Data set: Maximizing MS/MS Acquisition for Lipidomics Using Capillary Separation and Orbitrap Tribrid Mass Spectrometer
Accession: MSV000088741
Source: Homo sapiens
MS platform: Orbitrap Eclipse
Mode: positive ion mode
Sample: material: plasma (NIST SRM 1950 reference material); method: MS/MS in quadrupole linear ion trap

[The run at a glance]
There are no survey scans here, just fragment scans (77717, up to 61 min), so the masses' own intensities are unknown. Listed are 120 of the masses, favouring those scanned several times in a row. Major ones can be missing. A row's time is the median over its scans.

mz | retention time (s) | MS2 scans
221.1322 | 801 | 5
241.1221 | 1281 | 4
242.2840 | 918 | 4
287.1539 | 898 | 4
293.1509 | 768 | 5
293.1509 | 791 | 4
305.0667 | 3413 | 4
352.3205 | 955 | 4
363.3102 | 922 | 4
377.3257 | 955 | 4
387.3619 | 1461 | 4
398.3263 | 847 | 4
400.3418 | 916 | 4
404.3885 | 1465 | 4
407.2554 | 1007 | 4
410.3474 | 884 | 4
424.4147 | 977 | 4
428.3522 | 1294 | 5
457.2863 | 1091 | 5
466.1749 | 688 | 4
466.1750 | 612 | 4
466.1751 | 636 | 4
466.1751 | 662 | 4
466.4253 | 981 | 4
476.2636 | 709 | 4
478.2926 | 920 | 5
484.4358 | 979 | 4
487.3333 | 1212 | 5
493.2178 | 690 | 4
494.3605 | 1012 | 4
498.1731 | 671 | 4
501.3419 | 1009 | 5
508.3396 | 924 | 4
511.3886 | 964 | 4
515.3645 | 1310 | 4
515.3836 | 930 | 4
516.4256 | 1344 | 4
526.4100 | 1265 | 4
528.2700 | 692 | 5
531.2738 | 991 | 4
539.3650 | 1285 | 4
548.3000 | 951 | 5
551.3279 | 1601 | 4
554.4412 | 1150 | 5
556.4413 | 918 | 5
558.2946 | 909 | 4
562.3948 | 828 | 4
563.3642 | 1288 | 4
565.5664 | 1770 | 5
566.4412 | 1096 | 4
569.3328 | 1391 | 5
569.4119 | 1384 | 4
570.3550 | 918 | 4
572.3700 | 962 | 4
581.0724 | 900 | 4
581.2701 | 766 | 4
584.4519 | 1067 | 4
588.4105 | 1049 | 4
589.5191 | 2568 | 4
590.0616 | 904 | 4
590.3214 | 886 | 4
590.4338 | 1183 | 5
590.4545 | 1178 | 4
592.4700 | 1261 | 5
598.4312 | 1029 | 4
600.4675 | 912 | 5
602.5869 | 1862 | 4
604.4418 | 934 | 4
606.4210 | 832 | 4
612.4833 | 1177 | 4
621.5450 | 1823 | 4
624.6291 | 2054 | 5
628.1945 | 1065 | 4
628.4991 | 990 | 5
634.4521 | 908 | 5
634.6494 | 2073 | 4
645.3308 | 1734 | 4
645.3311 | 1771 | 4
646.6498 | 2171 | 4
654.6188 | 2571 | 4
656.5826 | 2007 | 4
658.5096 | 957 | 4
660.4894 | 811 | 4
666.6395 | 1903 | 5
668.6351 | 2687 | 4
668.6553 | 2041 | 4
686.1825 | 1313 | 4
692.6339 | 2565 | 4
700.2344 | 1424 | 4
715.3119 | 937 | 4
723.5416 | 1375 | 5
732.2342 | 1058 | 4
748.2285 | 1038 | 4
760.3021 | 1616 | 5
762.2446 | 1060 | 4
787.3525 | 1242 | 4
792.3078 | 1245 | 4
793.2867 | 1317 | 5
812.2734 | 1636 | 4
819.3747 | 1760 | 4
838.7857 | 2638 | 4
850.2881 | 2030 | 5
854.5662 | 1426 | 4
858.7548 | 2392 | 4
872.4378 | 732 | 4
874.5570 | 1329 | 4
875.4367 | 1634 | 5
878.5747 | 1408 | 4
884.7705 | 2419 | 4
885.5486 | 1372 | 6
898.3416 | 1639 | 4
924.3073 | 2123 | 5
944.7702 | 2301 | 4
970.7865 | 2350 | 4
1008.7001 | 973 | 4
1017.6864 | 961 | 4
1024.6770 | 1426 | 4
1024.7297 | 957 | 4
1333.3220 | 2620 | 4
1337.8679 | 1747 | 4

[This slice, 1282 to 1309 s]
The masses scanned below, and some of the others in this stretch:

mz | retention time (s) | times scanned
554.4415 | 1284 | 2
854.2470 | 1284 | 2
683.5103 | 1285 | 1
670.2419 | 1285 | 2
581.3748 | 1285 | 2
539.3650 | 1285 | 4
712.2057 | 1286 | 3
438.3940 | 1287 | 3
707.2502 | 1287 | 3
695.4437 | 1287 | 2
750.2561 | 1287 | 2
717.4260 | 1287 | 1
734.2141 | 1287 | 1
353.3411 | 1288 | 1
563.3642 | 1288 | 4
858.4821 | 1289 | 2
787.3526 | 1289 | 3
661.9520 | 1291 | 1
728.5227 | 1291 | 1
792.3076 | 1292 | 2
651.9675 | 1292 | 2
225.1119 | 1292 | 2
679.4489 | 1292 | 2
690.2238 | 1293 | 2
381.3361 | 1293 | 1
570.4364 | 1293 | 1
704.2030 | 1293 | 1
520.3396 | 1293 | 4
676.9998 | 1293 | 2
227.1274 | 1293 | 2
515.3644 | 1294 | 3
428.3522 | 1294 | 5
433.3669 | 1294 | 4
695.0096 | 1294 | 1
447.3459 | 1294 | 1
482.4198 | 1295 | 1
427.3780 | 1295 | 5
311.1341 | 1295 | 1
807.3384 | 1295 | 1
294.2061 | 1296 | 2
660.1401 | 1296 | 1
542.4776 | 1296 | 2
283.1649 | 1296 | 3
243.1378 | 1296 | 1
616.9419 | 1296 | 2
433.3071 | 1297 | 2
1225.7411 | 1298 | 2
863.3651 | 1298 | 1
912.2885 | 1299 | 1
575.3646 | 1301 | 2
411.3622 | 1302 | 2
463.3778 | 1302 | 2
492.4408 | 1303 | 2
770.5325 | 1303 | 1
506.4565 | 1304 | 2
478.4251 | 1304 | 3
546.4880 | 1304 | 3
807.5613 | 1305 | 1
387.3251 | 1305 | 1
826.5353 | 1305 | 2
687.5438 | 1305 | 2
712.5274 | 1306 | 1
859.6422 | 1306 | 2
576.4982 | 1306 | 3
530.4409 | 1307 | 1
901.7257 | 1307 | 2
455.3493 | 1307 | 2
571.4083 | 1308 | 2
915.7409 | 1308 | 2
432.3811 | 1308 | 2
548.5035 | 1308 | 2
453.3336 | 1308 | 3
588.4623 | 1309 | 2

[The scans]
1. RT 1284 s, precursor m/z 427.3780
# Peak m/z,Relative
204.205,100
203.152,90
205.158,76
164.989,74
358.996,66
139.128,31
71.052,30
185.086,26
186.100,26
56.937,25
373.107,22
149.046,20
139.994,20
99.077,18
Best ion formula, uncertain: C26H51O4+. Some main peaks are unassigned, so the spectrum may be mixed.

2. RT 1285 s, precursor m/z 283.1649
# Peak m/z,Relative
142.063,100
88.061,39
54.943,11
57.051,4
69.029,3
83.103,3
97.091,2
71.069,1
Best ion formula, uncertain: C14H23N2O4+. A better scan would help confirm this.

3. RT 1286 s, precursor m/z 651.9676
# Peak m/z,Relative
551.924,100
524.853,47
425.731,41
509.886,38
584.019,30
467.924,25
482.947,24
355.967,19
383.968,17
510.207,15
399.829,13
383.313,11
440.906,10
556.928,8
Likely inorganic or metal-containing ion. (p = 0.65)

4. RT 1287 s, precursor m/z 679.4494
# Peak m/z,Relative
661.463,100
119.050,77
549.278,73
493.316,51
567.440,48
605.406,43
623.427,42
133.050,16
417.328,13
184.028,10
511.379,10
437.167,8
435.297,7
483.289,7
Best ion formula, uncertain: C42H64O5P+. A better scan would help confirm this.

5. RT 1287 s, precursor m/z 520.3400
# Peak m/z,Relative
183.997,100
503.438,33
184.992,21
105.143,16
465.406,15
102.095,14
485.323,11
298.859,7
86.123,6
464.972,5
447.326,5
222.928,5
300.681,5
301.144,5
Composition C26H51NO7P+; not identified further. A better scan would help confirm this. Some main peaks are unassigned, so the spectrum may be mixed.

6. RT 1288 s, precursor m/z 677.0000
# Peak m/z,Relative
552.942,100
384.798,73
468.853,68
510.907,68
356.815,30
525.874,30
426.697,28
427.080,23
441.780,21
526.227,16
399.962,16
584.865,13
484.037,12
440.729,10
Likely inorganic or metal-containing ion. (p = 0.65)

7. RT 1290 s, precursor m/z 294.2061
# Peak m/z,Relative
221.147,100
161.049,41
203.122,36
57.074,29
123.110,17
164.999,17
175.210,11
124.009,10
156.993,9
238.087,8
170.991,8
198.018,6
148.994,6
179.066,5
Best ion formula, uncertain: C17H28NO3+. A better scan would help confirm this. Some main peaks are unassigned, so the spectrum may be mixed.

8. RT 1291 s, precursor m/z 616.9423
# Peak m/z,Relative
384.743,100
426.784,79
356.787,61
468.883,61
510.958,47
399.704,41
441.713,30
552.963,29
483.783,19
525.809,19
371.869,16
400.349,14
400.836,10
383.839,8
Likely inorganic or metal-containing ion. (p = 0.65)

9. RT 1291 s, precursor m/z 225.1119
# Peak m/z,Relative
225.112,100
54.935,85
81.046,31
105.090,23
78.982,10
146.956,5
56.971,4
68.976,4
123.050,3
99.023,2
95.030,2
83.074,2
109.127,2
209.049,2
Composition C12H17O4+; not identified further. A better scan would help confirm this. Some main peaks are unassigned, so the spectrum may be mixed.

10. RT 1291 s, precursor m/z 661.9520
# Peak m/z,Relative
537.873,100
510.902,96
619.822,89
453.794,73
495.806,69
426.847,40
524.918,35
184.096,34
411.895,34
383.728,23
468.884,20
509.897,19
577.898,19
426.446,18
Likely inorganic or metal-containing ion. (p = 0.65)

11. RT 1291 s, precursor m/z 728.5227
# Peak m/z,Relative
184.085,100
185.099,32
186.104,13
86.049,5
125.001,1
A weak lead: PC 32:3, C40H74NO8P, [M+H]+. (p = 0.62)

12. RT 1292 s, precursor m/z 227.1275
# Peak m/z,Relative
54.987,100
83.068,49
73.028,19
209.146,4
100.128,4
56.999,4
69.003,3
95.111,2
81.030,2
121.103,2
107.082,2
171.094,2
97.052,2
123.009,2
Composition C12H19O4+; not identified further. A better scan would help confirm this. Some main peaks are unassigned, so the spectrum may be mixed.

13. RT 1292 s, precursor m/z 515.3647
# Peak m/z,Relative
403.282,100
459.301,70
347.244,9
Composition C32H52O3P+; not identified further. A better scan would help confirm this. Some main peaks are unassigned, so the spectrum may be mixed.

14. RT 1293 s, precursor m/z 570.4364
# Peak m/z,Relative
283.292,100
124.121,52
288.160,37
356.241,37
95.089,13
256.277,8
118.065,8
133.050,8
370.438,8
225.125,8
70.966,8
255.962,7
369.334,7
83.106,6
Best ion formula, uncertain: C32H60NO7+.

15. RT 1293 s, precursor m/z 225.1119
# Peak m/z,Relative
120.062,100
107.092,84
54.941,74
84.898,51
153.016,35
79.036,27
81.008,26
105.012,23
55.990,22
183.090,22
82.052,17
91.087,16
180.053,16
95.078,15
Composition C12H17O4+; not identified further. A better scan would help confirm this. Some main peaks are unassigned, so the spectrum may be mixed.

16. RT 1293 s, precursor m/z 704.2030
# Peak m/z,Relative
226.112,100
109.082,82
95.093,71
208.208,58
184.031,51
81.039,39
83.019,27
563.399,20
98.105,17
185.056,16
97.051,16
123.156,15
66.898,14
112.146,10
Unassigned.

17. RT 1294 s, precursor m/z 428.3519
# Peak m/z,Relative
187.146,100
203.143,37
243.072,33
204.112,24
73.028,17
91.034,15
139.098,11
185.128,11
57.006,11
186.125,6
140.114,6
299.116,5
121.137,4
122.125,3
Composition C28H46NO2+; not identified further. A better scan would help confirm this. Some main peaks are unassigned, so the spectrum may be mixed.

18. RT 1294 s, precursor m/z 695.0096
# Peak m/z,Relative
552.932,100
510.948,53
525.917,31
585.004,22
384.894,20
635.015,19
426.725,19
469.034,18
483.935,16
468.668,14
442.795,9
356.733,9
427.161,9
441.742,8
Likely inorganic or metal-containing ion. (p = 0.65)

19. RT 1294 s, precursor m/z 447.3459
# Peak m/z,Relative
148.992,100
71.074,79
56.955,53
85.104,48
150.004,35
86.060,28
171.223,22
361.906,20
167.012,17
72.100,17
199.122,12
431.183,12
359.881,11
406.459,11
Unknown.

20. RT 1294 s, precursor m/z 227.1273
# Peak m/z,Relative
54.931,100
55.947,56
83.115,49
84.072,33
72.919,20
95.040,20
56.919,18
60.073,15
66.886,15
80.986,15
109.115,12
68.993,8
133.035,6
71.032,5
Best ion formula, uncertain: C12H19O4+. A better scan would help confirm this. Some main peaks are unassigned, so the spectrum may be mixed.

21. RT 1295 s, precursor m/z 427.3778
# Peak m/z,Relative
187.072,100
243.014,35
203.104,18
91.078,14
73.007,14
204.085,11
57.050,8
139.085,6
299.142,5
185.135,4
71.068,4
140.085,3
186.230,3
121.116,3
Composition C26H51O4+; not identified further. A better scan would help confirm this. Some main peaks are unassigned, so the spectrum may be mixed.

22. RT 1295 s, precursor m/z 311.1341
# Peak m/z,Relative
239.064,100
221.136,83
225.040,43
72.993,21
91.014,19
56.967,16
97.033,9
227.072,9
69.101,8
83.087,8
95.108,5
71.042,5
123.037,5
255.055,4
Likely siloxane background ion. A better scan would help confirm this. (p = 0.93)

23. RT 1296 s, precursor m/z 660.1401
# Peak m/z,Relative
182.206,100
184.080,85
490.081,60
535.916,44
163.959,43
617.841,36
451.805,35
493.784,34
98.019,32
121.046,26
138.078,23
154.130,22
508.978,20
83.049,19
No annotation.

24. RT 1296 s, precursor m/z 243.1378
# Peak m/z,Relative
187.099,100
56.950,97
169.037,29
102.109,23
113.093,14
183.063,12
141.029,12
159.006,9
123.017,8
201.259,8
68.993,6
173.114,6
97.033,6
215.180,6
Unknown.

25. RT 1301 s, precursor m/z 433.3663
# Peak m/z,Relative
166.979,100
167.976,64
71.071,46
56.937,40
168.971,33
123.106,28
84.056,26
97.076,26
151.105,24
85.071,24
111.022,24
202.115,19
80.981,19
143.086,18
No annotation.

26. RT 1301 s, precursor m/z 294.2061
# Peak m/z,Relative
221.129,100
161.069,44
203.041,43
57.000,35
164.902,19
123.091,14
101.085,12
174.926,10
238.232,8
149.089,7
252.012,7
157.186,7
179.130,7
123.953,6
Best ion formula, uncertain: C17H28NO3+. A better scan would help confirm this. Some main peaks are unassigned, so the spectrum may be mixed.

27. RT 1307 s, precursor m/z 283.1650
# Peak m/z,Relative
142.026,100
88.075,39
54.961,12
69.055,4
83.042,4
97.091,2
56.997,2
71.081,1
Best ion formula, uncertain: C14H23N2O4+. A better scan would help confirm this. (p = 0.75).
Annotated peaks:
- 88.075: C4H10NO+
- 142.026: C6H6O4+•

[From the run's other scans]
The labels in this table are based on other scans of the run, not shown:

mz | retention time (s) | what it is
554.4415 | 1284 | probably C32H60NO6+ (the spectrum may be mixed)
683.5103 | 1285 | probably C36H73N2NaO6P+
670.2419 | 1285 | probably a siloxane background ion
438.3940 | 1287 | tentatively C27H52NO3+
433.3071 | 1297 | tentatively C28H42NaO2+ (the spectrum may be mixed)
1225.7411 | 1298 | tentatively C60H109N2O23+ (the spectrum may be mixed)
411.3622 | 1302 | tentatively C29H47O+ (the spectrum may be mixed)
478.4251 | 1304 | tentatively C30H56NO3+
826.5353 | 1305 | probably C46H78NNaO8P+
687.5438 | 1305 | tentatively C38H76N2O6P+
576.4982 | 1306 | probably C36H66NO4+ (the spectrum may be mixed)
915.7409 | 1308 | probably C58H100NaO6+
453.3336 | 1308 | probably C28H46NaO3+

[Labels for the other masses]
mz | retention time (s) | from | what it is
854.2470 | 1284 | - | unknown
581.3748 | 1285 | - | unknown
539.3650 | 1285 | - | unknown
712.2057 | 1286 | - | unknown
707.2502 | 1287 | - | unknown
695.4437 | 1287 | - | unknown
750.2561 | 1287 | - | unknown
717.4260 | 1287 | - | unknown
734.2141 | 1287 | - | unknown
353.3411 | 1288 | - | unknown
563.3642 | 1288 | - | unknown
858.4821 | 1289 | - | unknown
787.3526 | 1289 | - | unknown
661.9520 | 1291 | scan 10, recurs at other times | probably an inorganic or metal-containing ion (perhaps background, or a peak's tail)
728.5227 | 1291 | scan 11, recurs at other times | tentatively PC 32:3, C40H74NO8P [M+H]+ (perhaps background, or a peak's tail)
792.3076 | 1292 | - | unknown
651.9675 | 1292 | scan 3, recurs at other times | probably an inorganic or metal-containing ion (perhaps background, or a peak's tail)
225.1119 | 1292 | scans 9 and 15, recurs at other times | probably C12H17O4+ (the spectrum may be mixed) (perhaps background, or a peak's tail)
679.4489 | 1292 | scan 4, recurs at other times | tentatively C42H64O5P+ (perhaps background, or a peak's tail)
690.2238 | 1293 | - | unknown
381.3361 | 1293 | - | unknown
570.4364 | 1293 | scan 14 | tentatively C32H60NO7+
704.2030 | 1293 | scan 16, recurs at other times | unknown (perhaps background, or a peak's tail)
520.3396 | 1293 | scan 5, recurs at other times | probably C26H51NO7P+ (the spectrum may be mixed) (perhaps background, or a peak's tail)
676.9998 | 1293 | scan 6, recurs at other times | probably an inorganic or metal-containing ion (perhaps background, or a peak's tail)
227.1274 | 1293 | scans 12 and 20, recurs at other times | probably C12H19O4+ (the spectrum may be mixed) (perhaps background, or a peak's tail)
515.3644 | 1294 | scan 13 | probably C32H52O3P+ (the spectrum may be mixed)
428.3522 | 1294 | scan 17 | probably C28H46NO2+ (the spectrum may be mixed)
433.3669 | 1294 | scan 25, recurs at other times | unknown (perhaps background, or a peak's tail)
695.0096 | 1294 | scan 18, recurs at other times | probably an inorganic or metal-containing ion (perhaps background, or a peak's tail)
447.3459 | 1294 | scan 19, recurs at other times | unknown (perhaps background, or a peak's tail)
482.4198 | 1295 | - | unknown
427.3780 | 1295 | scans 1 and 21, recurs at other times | tentatively C26H51O4+ (the spectrum may be mixed) (perhaps background, or a peak's tail)
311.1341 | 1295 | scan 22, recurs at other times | probably a siloxane background ion (perhaps background, or a peak's tail)
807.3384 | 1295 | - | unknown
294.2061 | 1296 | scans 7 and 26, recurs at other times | tentatively C17H28NO3+ (the spectrum may be mixed) (perhaps background, or a peak's tail)
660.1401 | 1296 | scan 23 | unknown
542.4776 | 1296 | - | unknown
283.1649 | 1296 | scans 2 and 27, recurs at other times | tentatively C14H23N2O4+ (perhaps background, or a peak's tail)
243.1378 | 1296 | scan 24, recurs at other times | unknown (perhaps background, or a peak's tail)
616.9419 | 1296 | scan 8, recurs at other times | probably an inorganic or metal-containing ion (perhaps background, or a peak's tail)
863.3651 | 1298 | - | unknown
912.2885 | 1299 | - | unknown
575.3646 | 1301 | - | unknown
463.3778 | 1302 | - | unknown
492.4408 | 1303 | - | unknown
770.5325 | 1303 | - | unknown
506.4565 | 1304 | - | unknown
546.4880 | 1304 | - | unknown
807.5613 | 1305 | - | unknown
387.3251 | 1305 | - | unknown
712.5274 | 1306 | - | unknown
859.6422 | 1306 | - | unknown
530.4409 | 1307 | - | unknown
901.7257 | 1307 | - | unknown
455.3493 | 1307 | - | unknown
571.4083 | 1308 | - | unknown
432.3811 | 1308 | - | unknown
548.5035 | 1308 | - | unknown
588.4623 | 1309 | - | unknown